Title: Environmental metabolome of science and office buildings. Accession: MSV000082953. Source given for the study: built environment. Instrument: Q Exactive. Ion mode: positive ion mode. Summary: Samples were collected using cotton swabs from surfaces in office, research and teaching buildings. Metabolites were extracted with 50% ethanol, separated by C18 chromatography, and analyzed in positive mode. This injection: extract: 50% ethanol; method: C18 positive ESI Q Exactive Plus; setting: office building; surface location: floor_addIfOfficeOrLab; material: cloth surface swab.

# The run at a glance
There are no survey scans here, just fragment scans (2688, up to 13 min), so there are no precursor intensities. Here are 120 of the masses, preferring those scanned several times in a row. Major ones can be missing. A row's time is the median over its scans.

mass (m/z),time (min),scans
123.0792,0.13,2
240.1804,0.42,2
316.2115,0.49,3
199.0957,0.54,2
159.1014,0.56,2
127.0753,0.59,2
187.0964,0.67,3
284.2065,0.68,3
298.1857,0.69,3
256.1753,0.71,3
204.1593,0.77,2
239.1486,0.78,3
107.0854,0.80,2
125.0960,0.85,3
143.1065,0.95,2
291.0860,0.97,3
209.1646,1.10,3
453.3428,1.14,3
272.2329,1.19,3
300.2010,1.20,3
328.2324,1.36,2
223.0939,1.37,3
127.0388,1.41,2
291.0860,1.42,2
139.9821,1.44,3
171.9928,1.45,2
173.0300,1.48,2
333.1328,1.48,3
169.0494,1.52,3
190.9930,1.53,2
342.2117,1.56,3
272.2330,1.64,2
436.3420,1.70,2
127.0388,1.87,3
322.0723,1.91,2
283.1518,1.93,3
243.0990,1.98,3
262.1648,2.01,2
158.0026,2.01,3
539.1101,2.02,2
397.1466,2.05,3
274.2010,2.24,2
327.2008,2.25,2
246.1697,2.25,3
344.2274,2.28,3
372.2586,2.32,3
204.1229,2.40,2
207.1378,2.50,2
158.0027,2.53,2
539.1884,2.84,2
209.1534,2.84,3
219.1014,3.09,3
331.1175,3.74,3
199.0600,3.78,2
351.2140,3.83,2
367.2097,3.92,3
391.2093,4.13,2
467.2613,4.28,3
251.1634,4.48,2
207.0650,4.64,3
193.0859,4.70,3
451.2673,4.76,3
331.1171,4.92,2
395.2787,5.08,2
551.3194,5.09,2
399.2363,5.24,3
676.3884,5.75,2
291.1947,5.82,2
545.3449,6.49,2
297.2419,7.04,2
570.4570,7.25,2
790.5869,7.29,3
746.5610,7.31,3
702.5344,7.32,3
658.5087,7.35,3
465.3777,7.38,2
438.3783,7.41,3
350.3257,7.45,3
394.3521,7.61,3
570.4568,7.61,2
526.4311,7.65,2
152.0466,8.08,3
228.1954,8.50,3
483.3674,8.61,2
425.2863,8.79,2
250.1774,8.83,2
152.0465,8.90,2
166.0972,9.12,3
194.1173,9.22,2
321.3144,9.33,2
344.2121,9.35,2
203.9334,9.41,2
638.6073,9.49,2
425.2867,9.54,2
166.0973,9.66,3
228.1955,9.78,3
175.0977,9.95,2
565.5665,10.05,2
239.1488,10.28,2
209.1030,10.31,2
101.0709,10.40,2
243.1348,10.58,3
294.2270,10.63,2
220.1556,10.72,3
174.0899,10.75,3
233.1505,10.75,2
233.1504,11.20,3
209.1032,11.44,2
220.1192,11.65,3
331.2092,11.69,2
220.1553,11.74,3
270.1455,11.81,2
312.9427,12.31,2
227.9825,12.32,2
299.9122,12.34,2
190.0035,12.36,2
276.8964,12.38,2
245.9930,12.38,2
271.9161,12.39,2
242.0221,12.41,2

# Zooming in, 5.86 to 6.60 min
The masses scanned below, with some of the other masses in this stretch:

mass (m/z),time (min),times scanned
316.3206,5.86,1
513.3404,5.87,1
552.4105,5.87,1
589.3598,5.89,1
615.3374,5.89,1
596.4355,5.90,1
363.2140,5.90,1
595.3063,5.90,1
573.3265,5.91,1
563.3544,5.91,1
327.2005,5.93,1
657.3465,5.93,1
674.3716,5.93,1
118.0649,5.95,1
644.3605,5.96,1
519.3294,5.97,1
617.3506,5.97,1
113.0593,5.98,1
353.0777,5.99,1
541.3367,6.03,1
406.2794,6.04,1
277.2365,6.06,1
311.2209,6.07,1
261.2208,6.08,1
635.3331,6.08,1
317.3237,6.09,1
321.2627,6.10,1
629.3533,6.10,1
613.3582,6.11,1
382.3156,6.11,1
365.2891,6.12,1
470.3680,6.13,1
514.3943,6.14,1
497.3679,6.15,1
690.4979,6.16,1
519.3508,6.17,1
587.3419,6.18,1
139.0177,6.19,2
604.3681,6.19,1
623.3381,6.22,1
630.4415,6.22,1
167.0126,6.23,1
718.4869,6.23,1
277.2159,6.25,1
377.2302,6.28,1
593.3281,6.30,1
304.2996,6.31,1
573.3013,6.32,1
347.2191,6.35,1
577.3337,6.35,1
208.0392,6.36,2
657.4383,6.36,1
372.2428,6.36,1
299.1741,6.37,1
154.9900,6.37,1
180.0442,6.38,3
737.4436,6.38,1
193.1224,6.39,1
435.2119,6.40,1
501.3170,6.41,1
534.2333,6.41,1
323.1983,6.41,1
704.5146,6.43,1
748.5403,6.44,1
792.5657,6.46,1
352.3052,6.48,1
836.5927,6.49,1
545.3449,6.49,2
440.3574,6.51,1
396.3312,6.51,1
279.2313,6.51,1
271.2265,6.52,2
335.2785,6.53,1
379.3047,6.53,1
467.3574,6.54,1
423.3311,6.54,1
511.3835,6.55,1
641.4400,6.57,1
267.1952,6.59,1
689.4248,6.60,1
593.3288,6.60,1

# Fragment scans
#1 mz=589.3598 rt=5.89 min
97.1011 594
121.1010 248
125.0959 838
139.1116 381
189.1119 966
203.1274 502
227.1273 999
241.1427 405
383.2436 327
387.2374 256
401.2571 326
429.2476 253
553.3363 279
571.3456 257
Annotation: Ion formula probably C30H53O11+.
Assigned peaks:
  m/z 571.3456 C30H51O10+ loss of H2O
  m/z 553.3363 C30H49O9+ loss of 2 H2O
  m/z 429.2476 C22H37O8+
  m/z 387.2374 C20H35O7+
  m/z 241.1427 C13H21O4+
  m/z 227.1273 C12H19O4+
  m/z 203.1274 C10H19O4+
  m/z 189.1119 C9H17O4+
  m/z 139.1116 C9H15O+
  m/z 125.0959 C8H13O+
  m/z 121.1010 C9H13+
  m/z 97.1011 C7H13+

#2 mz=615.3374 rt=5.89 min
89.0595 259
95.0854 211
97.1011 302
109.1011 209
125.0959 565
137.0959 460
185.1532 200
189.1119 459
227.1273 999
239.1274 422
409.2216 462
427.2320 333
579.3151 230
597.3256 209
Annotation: Likely formula C31H50O12 ([M+H]+, ion C31H51O12+). This scan alone may not settle the call. Estimated probability 0.73.
Assigned peaks:
  m/z 597.3256 C31H49O11+ loss of H2O
  m/z 579.3151 C31H47O10+ loss of 2 H2O
  m/z 427.2320 C22H35O8+
  m/z 409.2216 C22H33O7+
  m/z 239.1274 C13H19O4+
  m/z 227.1273 C12H19O4+
  m/z 189.1119 C9H17O4+
  m/z 185.1532 C11H21O2+
  m/z 137.0959 C9H13O+
  m/z 125.0959 C8H13O+
  m/z 109.1011 C8H13+
  m/z 97.1011 C7H13+
  m/z 95.0854 C7H11+
  m/z 89.0595 C4H9O2+

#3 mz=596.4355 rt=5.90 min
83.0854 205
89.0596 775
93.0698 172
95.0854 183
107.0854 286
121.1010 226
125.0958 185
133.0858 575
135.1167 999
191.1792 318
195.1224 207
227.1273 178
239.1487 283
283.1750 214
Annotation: Ion formula probably C30H62NO10+. Estimated probability 0.52.
Assigned peaks:
  m/z 283.1750 C12H27O7+
  m/z 239.1487 C10H23O6+
  m/z 227.1273 C12H19O4+
  m/z 195.1224 C8H19O5+
  m/z 191.1792 C14H23+
  m/z 135.1167 C10H15+
  m/z 133.0858 C6H13O3+
  m/z 125.0958 C8H13O+
  m/z 121.1010 C9H13+
  m/z 107.0854 C8H11+
  m/z 95.0854 C7H11+
  m/z 93.0698 C7H9+
  m/z 89.0596 C4H9O2+
  m/z 83.0854 C6H11+

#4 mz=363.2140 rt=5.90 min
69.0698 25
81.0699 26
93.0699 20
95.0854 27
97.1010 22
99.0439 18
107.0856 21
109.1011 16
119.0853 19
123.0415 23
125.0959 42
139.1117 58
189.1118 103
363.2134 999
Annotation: Composition C19H32NaO5+; not identified further. This ion alone may not settle the call. Estimated probability 0.91.
Assigned peaks:
  m/z 363.2134 precursor
  m/z 189.1118 C9H17O4+
  m/z 139.1117 C9H15O+
  m/z 125.0959 C8H13O+
  m/z 123.0415 C5H8NaO2+
  m/z 119.0853 C9H11+
  m/z 109.1011 C8H13+
  m/z 107.0856 C8H11+
  m/z 99.0439 C5H7O2+
  m/z 97.1010 C7H13+
  m/z 95.0854 C7H11+
  m/z 93.0699 C7H9+
  m/z 81.0699 C6H9+
  m/z 69.0698 C5H9+

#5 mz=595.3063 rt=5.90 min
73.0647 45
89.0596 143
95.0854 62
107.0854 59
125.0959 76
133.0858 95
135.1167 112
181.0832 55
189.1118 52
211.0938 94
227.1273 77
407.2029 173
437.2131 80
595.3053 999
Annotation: Ion formula probably C29H48NaO11+. This ion alone may not settle the call. Estimated probability 0.57.
Assigned peaks:
  m/z 595.3053 precursor
  m/z 437.2131 C21H34NaO8+
  m/z 407.2029 C20H32NaO7+
  m/z 227.1273 C12H19O4+
  m/z 211.0938 C9H16NaO4+
  m/z 189.1118 C9H17O4+
  m/z 181.0832 C8H14NaO3+
  m/z 135.1167 C10H15+
  m/z 133.0858 C6H13O3+
  m/z 125.0959 C8H13O+
  m/z 107.0854 C8H11+
  m/z 95.0854 C7H11+
  m/z 89.0596 C4H9O2+
  m/z 73.0647 C4H9O+

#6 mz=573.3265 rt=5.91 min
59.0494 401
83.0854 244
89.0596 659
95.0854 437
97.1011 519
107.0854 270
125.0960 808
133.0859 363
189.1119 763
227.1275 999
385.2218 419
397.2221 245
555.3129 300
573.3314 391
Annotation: Ion formula probably C29H49O11+. This ion alone may not settle the call. Estimated probability 0.75.
Assigned peaks:
  m/z 573.3314 precursor
  m/z 397.2221 C21H33O7+
  m/z 385.2218 C20H33O7+
  m/z 227.1275 C12H19O4+
  m/z 189.1119 C9H17O4+
  m/z 133.0859 C6H13O3+
  m/z 125.0960 C8H13O+
  m/z 107.0854 C8H11+
  m/z 97.1011 C7H13+
  m/z 95.0854 C7H11+
  m/z 89.0596 C4H9O2+
  m/z 83.0854 C6H11+
  m/z 59.0494 C3H7O+

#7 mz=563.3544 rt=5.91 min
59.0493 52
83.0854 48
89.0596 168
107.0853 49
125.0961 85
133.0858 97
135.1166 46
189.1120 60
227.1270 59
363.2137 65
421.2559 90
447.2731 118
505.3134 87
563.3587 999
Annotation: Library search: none. Ranked ion formulas (unconfirmed): C30H52NaO8+ 0.19. Low-mass fragments fit 135.1166 C10H15+, 133.0858 C6H13O3+, 125.0961 C8H13O+, 107.0853 C8H11+, 89.0596 C4H9O2+, 83.0854 C6H11+, 59.0493 C3H7O+. Possible markers: 133.0858 (polyethylene glycol unit), 89.0596 (polyethylene glycol unit).

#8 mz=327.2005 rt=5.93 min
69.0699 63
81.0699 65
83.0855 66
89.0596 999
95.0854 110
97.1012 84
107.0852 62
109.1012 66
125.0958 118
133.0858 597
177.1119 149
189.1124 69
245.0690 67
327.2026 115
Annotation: [M+H]+ of C14H30O8; best candidate, uncertain: heptaethylene glycol, OCCOCCOCCOCCOCCOCCOCCO. Estimated probability 0.58.
Assigned peaks:
  m/z 327.2026 precursor
  m/z 177.1119 C8H17O4+
  m/z 133.0858 C6H13O3+
  m/z 125.0958 C8H13O+
  m/z 109.1012 C8H13+
  m/z 107.0852 C8H11+
  m/z 97.1012 C7H13+
  m/z 95.0854 C7H11+
  m/z 89.0596 C4H9O2+
  m/z 83.0855 C6H11+
  m/z 81.0699 C6H9+
  m/z 69.0699 C5H9+
Candidates for C14H30O8 [M+H]+, with the chance of each:
  heptaethylene glycol, OCCOCCOCCOCCOCCOCCOCCO, p=58%
  none of these, p=42%

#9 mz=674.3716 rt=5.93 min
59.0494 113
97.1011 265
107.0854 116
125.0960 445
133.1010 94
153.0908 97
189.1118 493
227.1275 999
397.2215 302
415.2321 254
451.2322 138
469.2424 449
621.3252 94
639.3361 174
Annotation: Ion formula probably C33H56NO13+. This ion alone may not settle the call. Estimated probability 0.71.
Assigned peaks:
  m/z 639.3361 C33H51O12+ loss of H2O + NH3
  m/z 621.3252 C33H49O11+ loss of 2 H2O + NH3
  m/z 469.2424 C24H37O9+
  m/z 451.2322 C24H35O8+
  m/z 415.2321 C21H35O8+
  m/z 397.2215 C21H33O7+
  m/z 227.1275 C12H19O4+
  m/z 189.1118 C9H17O4+
  m/z 153.0908 C9H13O2+
  m/z 133.1010 C10H13+
  m/z 125.0960 C8H13O+
  m/z 107.0854 C8H11+
  m/z 97.1011 C7H13+
  m/z 59.0494 C3H7O+

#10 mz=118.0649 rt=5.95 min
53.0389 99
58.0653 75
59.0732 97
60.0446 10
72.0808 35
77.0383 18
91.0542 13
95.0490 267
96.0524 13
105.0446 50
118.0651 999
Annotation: Composition C8H8N+; not identified further.

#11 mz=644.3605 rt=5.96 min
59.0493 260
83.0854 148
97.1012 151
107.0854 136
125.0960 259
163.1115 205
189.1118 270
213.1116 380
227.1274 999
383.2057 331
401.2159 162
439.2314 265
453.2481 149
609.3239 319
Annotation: Ion formula probably C30H55NNaO12+. This ion alone may not settle the call. Estimated probability 0.57.
Assigned peaks:
  m/z 401.2159 C20H33O8+
  m/z 383.2057 C20H31O7+
  m/z 227.1274 C12H19O4+
  m/z 213.1116 C11H17O4+
  m/z 189.1118 C9H17O4+
  m/z 163.1115 C11H15O+
  m/z 125.0960 C8H13O+
  m/z 107.0854 C8H11+
  m/z 97.1012 C7H13+
  m/z 83.0854 C6H11+
  m/z 59.0493 C3H7O+

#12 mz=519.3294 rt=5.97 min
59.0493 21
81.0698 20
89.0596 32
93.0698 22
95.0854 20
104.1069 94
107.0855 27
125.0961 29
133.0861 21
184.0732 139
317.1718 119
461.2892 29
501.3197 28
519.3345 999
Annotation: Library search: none. No formula scored well. Neutral losses: H2O to 501.3197. Low-mass fragments fit 133.0861 C6H13O3+, 125.0961 C8H13O+, 107.0855 C8H11+, 104.1069 C5H14NO+, 95.0854 C7H11+, 93.0698 C7H9+, 89.0596 C4H9O2+, 81.0698 C6H9+, 59.0493 C3H7O+. Possible markers: 133.0861 (polyethylene glycol unit), 104.1069 (choline), 89.0596 (polyethylene glycol unit).

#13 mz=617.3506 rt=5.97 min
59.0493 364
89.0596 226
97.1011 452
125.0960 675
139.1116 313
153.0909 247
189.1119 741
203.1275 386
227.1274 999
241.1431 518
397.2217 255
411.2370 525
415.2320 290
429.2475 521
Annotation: Ion formula probably C31H53O12+.
Assigned peaks:
  m/z 429.2475 C22H37O8+
  m/z 415.2320 C21H35O8+
  m/z 411.2370 C22H35O7+
  m/z 397.2217 C21H33O7+
  m/z 241.1431 C13H21O4+
  m/z 227.1274 C12H19O4+
  m/z 203.1275 C10H19O4+
  m/z 189.1119 C9H17O4+
  m/z 153.0909 C9H13O2+
  m/z 139.1116 C9H15O+
  m/z 125.0960 C8H13O+
  m/z 97.1011 C7H13+
  m/z 89.0596 C4H9O2+
  m/z 59.0493 C3H7O+

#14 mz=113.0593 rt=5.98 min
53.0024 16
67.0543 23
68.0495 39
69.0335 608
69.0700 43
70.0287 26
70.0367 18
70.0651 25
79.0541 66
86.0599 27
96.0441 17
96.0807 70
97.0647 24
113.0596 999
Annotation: [M+H-H2O]+ of C6H10O3; best candidate, uncertain: (Hydroxyethyl)methacrylate, C=C(C)C(=O)OCCO. Estimated probability 0.67.
Assigned peaks:
  m/z 113.0596 precursor
  m/z 69.0700 C5H9+ loss of CO2
  m/z 69.0335 C4H5O+ loss of C2H4O
Candidates for C6H10O3 [M+H-H2O]+, with the chance of each:
  (Hydroxyethyl)methacrylate, C=C(C)C(=O)OCCO, p=67%
  none of these, p=33%

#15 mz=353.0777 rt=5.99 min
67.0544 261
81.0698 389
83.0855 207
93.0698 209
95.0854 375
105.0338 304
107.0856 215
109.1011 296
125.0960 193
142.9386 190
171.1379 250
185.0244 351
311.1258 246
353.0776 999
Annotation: Likely formula C18H18O5 ([M+K]+, ion C18H18KO5+). This scan alone may not settle the call. Estimated probability 0.71.
Assigned peaks:
  m/z 353.0776 precursor
  m/z 125.0960 C8H13O+
  m/z 109.1011 C8H13+
  m/z 107.0856 C8H11+
  m/z 105.0338 C7H5O+
  m/z 95.0854 C7H11+
  m/z 93.0698 C7H9+
  m/z 83.0855 C6H11+
  m/z 81.0698 C6H9+
  m/z 67.0544 C5H7+

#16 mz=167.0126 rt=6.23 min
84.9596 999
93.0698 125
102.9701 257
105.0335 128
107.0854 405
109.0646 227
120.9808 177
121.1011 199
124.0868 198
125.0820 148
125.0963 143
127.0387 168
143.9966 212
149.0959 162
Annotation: Probably not a sample metabolite as such: calcium adduct ion, CaC5H7N2O2+. Estimated probability 0.54.

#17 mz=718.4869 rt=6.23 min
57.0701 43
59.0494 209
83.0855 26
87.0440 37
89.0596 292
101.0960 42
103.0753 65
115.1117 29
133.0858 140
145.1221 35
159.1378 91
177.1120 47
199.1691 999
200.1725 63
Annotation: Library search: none. Ranked ion formulas (unconfirmed): C41H68NO9+ 0.36. Low-mass fragments fit 159.1378 C9H19O2+, 133.0858 C6H13O3+, 103.0753 C5H11O2+, 89.0596 C4H9O2+, 59.0494 C3H7O+. Possible markers: 89.0596 (polyethylene glycol unit).

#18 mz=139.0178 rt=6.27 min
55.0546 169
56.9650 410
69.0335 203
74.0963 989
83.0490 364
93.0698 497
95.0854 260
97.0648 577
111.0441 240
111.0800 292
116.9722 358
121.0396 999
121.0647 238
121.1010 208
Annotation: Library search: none. No formula scored well. Low-mass fragments fit 55.0546 C4H7+.

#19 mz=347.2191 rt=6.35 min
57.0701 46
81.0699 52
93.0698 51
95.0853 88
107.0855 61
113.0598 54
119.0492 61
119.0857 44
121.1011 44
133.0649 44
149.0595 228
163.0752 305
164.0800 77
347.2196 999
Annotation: Likely formula C19H32O4 ([M+Na]+, ion C19H32NaO4+). Estimated probability 0.91.
Assigned peaks:
  m/z 347.2196 precursor
  m/z 163.0752 C10H11O2+
  m/z 149.0595 C9H9O2+
  m/z 133.0649 C9H9O+
  m/z 121.1011 C9H13+
  m/z 119.0857 C9H11+
  m/z 119.0492 C8H7O+
  m/z 113.0598 C6H9O2+
  m/z 107.0855 C8H11+
  m/z 95.0853 C7H11+
  m/z 93.0698 C7H9+
  m/z 81.0699 C6H9+
  m/z 57.0701 C4H9+

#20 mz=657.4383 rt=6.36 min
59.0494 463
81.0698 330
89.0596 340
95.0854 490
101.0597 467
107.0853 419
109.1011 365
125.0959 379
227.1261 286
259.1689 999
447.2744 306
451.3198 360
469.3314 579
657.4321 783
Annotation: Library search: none. No formula scored well. Low-mass fragments fit 125.0959 C8H13O+, 109.1011 C8H13+, 107.0853 C8H11+, 101.0597 C5H9O2+, 95.0854 C7H11+, 89.0596 C4H9O2+, 81.0698 C6H9+, 59.0494 C3H7O+. Possible markers: 89.0596 (polyethylene glycol unit).

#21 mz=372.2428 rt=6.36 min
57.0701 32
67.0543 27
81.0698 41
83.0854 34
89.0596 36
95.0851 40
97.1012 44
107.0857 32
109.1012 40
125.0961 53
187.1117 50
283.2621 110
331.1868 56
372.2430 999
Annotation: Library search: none. No formula scored well. Low-mass fragments fit 125.0961 C8H13O+, 109.1012 C8H13+, 107.0857 C8H11+, 97.1012 C7H13+, 95.0851 C7H11+, 89.0596 C4H9O2+, 83.0854 C6H11+, 81.0698 C6H9+, 67.0543 C5H7+, 57.0701 C4H9+. Possible markers: 89.0596 (polyethylene glycol unit).

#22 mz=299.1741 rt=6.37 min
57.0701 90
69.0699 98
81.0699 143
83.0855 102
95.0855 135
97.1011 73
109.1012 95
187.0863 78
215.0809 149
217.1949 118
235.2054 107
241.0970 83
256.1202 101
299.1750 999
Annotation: Composition C18H23N2O2+; not identified further. Estimated probability 1.00.
Assigned peaks:
  m/z 299.1750 precursor
  m/z 256.1202 C15H16N2O2+•
  m/z 241.0970 C14H13N2O2+ loss of C4H10
  m/z 215.0809 C12H11N2O2+ loss of C6H12
  m/z 187.0863 C11H11N2O+
  m/z 109.1012 C8H13+
  m/z 97.1011 C7H13+
  m/z 95.0855 C7H11+
  m/z 83.0855 C6H11+
  m/z 81.0699 C6H9+
  m/z 69.0699 C5H9+
  m/z 57.0701 C4H9+

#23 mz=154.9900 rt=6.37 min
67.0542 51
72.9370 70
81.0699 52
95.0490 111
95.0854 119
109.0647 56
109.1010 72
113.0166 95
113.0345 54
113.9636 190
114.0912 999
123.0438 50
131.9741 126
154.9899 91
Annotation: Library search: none. No formula scored well.

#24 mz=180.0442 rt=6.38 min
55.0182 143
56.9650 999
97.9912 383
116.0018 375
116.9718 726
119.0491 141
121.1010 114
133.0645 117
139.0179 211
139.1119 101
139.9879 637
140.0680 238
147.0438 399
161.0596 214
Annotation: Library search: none. No formula scored well. Low-mass fragments fit 55.0182 C3H3O+.

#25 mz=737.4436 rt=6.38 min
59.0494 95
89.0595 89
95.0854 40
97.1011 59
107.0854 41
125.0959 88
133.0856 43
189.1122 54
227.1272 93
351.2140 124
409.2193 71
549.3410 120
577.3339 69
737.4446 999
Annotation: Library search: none. Ranked ion formulas (unconfirmed): C38H66NaO12+ 0.31. Low-mass fragments fit 133.0856 C6H13O3+, 125.0959 C8H13O+, 107.0854 C8H11+, 97.1011 C7H13+, 95.0854 C7H11+, 89.0595 C4H9O2+, 59.0494 C3H7O+. Possible markers: 133.0856 (polyethylene glycol unit), 89.0595 (polyethylene glycol unit).

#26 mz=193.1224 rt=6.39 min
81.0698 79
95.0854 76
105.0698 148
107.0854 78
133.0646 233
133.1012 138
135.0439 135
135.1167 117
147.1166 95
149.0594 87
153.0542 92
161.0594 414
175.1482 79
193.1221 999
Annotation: Composition C12H17O2+; not identified further. Estimated probability 1.00.
Assigned peaks:
  m/z 193.1221 precursor
  m/z 149.0594 C9H9O2+ loss of C3H8
  m/z 147.1166 C11H15+ loss of CH2O2
  m/z 135.1167 C10H15+ loss of C2H2O2
  m/z 135.0439 C8H7O2+ loss of C4H10
  m/z 133.1012 C10H13+ loss of C2H4O2
  m/z 133.0646 C9H9O+ loss of C3H8O
  m/z 107.0854 C8H11+ loss of C4H6O2
  m/z 105.0698 C8H9+ loss of C4H8O2
  m/z 95.0854 C7H11+ loss of C5H6O2
  m/z 81.0698 C6H9+

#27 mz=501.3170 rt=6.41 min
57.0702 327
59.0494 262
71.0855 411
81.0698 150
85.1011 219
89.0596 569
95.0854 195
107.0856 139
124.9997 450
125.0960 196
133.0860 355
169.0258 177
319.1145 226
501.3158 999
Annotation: Likely formula C23H49O9P ([M+H]+, ion C23H50O9P+). This scan alone may not settle the call. Estimated probability 0.84.
Assigned peaks:
  m/z 501.3158 precursor
  m/z 319.1145 C10H24O9P+
  m/z 169.0258 C4H10O5P+
  m/z 133.0860 C6H13O3+
  m/z 125.0960 C8H13O+
  m/z 124.9997 C2H6O4P+
  m/z 107.0856 C8H11+
  m/z 95.0854 C7H11+
  m/z 89.0596 C4H9O2+
  m/z 85.1011 C6H13+
  m/z 81.0698 C6H9+
  m/z 71.0855 C5H11+
  m/z 59.0494 C3H7O+
  m/z 57.0702 C4H9+
Candidates for C23H49O9P [M+H]+, with the chance of each:
  CCCCCCCCCCCCCOCCOCCOCCOCCOCCOP(=O)(O)O, p=17%
  none of these, p=83%

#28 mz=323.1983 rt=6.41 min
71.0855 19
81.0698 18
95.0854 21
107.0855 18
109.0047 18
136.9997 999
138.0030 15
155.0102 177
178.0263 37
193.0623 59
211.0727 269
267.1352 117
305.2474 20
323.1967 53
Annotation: [M+H]+ of C15H31O5P, probably butyl 3-dibutoxyphosphorylpropanoate, CCCCOC(=O)CCP(=O)(OCCCC)OCCCC. Estimated probability 0.73. Likely class: Organic phosphonic acids and derivatives.
Assigned peaks:
  m/z 323.1967 precursor
  m/z 267.1352 C11H24O5P+ loss of C4H8
  m/z 211.0727 C7H16O5P+
  m/z 193.0623 C7H14O4P+
  m/z 155.0102 C3H8O5P+
  m/z 136.9997 C3H6O4P+
Candidates for C15H31O5P [M+H]+, with the chance of each:
  butyl 3-dibutoxyphosphorylpropanoate, CCCCOC(=O)CCP(=O)(OCCCC)OCCCC, p=73%
  none of these, p=27%

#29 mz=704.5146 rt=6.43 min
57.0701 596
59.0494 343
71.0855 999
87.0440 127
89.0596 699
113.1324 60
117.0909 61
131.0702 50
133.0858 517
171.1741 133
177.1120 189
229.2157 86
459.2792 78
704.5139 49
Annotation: Likely formula C34H70O13 ([M+NH4]+, ion C34H74NO13+). Estimated probability 0.83. Likely class: Organooxygen compounds.
Assigned peaks:
  m/z 704.5139 precursor
  m/z 459.2792 C20H43O11+
  m/z 229.2157 C14H29O2+
  m/z 177.1120 C8H17O4+
  m/z 171.1741 C11H23O+
  m/z 133.0858 C6H13O3+
  m/z 131.0702 C6H11O3+
  m/z 117.0909 C6H13O2+
  m/z 113.1324 C8H17+
  m/z 89.0596 C4H9O2+
  m/z 87.0440 C4H7O2+
  m/z 71.0855 C5H11+
  m/z 59.0494 C3H7O+
  m/z 57.0701 C4H9+
Candidates for C34H70O13 [M+NH4]+, with the chance of each:
  CCCCCCCCOCC(C)OCC(C)OCCOCCOCCOCCOCCOCCOCCOCCOCCOCCO (in silico), p=21%
  none of these, p=79%

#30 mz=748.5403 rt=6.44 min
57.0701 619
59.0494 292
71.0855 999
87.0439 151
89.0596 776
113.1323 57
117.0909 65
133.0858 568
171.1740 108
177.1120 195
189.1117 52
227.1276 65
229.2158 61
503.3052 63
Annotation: Tentatively CCCCCCCCCCOCCOCCOCCOCCOCCOCCOCCOCCOCCOCCOCCOCCOCCO or a related isomer (C36H74O14, [M+NH4]+). Estimated probability 0.51.
Assigned peaks:
  m/z 503.3052 C22H47O12+
  m/z 229.2158 C14H29O2+
  m/z 227.1276 C12H19O4+
  m/z 189.1117 C9H17O4+
  m/z 177.1120 C8H17O4+
  m/z 171.1740 C11H23O+
  m/z 133.0858 C6H13O3+
  m/z 117.0909 C6H13O2+
  m/z 113.1323 C8H17+
  m/z 89.0596 C4H9O2+
  m/z 87.0439 C4H7O2+
  m/z 71.0855 C5H11+
  m/z 59.0494 C3H7O+
  m/z 57.0701 C4H9+
Candidates for C36H74O14 [M+NH4]+, with the chance of each:
  CCCCCCCCCCOCCOCCOCCOCCOCCOCCOCCOCCOCCOCCOCCOCCOCCO, p=38%
  none of these, p=62%

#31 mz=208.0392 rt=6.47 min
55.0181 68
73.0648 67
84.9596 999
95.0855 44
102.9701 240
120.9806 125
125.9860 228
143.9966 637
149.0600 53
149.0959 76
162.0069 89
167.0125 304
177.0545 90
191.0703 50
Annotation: Probably not a sample metabolite as such: calcium adduct ion, CaC7H10N3O2+. This scan alone may not settle the call. Estimated probability 0.79.

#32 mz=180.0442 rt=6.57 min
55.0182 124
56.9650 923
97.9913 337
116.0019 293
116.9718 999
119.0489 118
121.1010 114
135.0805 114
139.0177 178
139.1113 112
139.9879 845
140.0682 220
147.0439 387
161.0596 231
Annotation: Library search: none. No formula scored well. Low-mass fragments fit 55.0182 C3H3O+.

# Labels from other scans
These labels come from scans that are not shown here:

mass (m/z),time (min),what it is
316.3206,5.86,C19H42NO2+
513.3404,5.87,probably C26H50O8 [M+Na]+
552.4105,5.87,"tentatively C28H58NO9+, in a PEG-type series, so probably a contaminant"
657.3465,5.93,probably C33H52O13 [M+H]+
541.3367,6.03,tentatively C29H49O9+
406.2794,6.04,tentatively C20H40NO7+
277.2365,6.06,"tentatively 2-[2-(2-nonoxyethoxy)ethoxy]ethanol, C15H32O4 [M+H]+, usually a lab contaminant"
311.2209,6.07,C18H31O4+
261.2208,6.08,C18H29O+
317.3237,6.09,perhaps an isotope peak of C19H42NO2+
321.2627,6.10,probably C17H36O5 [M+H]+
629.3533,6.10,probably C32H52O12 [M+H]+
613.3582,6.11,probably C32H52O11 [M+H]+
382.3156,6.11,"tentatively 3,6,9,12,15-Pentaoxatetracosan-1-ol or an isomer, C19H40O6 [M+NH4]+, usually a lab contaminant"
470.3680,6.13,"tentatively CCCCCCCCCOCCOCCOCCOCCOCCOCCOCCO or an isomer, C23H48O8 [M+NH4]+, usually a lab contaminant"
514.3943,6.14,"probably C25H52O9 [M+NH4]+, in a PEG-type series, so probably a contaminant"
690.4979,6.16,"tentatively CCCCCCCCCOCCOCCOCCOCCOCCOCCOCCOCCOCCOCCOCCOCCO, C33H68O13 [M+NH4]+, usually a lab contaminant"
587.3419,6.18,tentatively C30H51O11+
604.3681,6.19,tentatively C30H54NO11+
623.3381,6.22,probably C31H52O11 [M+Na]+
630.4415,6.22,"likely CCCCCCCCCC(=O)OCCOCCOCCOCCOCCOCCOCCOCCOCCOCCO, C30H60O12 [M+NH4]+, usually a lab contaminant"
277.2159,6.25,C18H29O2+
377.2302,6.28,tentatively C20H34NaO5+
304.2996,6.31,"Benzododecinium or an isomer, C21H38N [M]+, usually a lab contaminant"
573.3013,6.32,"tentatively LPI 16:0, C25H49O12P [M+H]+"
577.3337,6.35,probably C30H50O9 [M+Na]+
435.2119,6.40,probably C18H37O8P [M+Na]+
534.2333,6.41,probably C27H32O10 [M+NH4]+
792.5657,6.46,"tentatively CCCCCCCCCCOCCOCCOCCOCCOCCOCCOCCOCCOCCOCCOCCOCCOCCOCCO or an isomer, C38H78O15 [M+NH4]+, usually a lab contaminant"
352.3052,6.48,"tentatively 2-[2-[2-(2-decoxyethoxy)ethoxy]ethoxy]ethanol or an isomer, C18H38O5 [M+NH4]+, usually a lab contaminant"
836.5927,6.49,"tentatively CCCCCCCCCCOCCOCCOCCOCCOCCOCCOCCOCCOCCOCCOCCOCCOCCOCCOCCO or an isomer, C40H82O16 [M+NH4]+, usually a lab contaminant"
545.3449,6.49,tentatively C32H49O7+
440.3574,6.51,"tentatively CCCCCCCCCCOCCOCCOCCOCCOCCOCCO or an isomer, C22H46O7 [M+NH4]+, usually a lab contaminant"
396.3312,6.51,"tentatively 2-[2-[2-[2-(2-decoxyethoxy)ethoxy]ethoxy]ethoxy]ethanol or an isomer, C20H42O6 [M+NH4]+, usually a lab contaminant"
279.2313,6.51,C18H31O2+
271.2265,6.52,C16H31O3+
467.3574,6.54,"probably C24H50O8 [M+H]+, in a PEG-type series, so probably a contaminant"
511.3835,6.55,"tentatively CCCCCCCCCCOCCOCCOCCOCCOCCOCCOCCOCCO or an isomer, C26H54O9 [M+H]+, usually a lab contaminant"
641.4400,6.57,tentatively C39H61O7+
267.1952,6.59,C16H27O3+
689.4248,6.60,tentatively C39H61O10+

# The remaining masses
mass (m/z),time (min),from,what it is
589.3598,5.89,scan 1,tentatively C30H53O11+
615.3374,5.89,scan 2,probably C31H50O12 [M+H]+
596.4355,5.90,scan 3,"tentatively C30H62NO10+, in a PEG-type series, so probably a contaminant"
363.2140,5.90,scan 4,probably C19H32NaO5+
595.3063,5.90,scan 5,tentatively C29H48NaO11+
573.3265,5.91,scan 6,tentatively C29H49O11+
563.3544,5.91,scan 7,not assigned
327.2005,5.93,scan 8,"tentatively heptaethylene glycol, C14H30O8 [M+H]+, usually a lab contaminant"
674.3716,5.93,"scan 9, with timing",probably [M+NH4]+ of the molecule that gives 657.3465 (C33H52O13)
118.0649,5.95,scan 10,probably C8H8N+
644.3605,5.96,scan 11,tentatively C30H55NNaO12+
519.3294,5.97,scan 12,not assigned
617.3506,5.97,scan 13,tentatively C31H53O12+
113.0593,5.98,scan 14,"tentatively (Hydroxyethyl)methacrylate, C6H10O3 [M+H-H2O]+, usually a lab contaminant"
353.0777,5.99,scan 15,probably C18H18O5 [M+K]+
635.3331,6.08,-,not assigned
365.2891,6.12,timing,"probably [M+H]+ of the molecule that gives 382.3156 (tentatively 3,6,9,12,15-Pentaoxatetracosan-1-ol or an isomer), usually a lab contaminant"
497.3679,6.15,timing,"probably [M+H]+ of the molecule that gives 514.3943 (C25H52O9), in a PEG-type series, so probably a contaminant"
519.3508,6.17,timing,"probably [M+Na]+ of the molecule that gives 514.3943 (C25H52O9), in a PEG-type series, so probably a contaminant"
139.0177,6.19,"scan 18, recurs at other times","not assigned (perhaps background, or a peak's tail)"
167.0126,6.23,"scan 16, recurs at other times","probably a calcium adduct ion (perhaps background, or a peak's tail)"
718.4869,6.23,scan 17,not assigned
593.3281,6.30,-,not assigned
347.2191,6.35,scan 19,probably C19H32O4 [M+Na]+
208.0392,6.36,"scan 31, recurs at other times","probably a calcium adduct ion (perhaps background, or a peak's tail)"
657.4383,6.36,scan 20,not assigned
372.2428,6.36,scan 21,not assigned
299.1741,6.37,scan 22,C18H23N2O2+
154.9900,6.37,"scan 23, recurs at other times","not assigned (perhaps background, or a peak's tail)"
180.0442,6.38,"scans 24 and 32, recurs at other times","not assigned (perhaps background, or a peak's tail)"
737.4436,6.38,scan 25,not assigned
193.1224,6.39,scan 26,C12H17O2+
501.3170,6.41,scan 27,probably C23H49O9P [M+H]+
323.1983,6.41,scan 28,"likely butyl 3-dibutoxyphosphorylpropanoate, C15H31O5P [M+H]+, usually a lab contaminant"
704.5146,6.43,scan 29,"probably C34H70O13 [M+NH4]+, in a PEG-type series, so probably a contaminant"
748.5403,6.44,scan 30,"tentatively CCCCCCCCCCOCCOCCOCCOCCOCCOCCOCCOCCOCCOCCOCCOCCOCCO or an isomer, C36H74O14 [M+NH4]+, usually a lab contaminant"
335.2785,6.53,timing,"probably [M+H]+ of the molecule that gives 352.3052 (C18H38O5), usually a lab contaminant"
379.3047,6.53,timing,"probably [M+H]+ of the molecule that gives 396.3312 (C20H42O6), usually a lab contaminant"
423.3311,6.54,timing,"probably [M+H]+ of the molecule that gives 440.3574 (tentatively CCCCCCCCCCOCCOCCOCCOCCOCCOCCO or an isomer), usually a lab contaminant"
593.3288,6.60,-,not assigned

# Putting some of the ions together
- At 5.93 min, 2 masses probably come from one molecule, C33H52O13: 657.3465 [M+H]+ and 674.3716 [M+NH4]+.
- At 6.11 min, 2 masses probably come from one molecule, tentatively 3,6,9,12,15-Pentaoxatetracosan-1-ol or an isomer (C19H40O6), usually a lab contaminant: 382.3156 [M+NH4]+ and 365.2891 [M+H]+.
- At 6.14 min, 3 masses probably come from one molecule, C25H52O9, in a PEG-type series, so probably a contaminant: 514.3943 [M+NH4]+, 497.3679 [M+H]+ and 519.3508 [M+Na]+.
- At 6.48 min, 2 masses probably come from one molecule, tentatively 2-[2-[2-(2-decoxyethoxy)ethoxy]ethoxy]ethanol or an isomer (C18H38O5), usually a lab contaminant: 352.3052 [M+NH4]+ and 335.2785 [M+H]+.
- At 6.51 min, 2 masses probably come from one molecule, tentatively CCCCCCCCCCOCCOCCOCCOCCOCCOCCO or an isomer (C22H46O7), usually a lab contaminant: 440.3574 [M+NH4]+ and 423.3311 [M+H]+.
- At 6.51 min, 2 masses probably come from one molecule, tentatively 2-[2-[2-[2-(2-decoxyethoxy)ethoxy]ethoxy]ethoxy]ethanol or an isomer (C20H42O6), usually a lab contaminant: 396.3312 [M+NH4]+ and 379.3047 [M+H]+.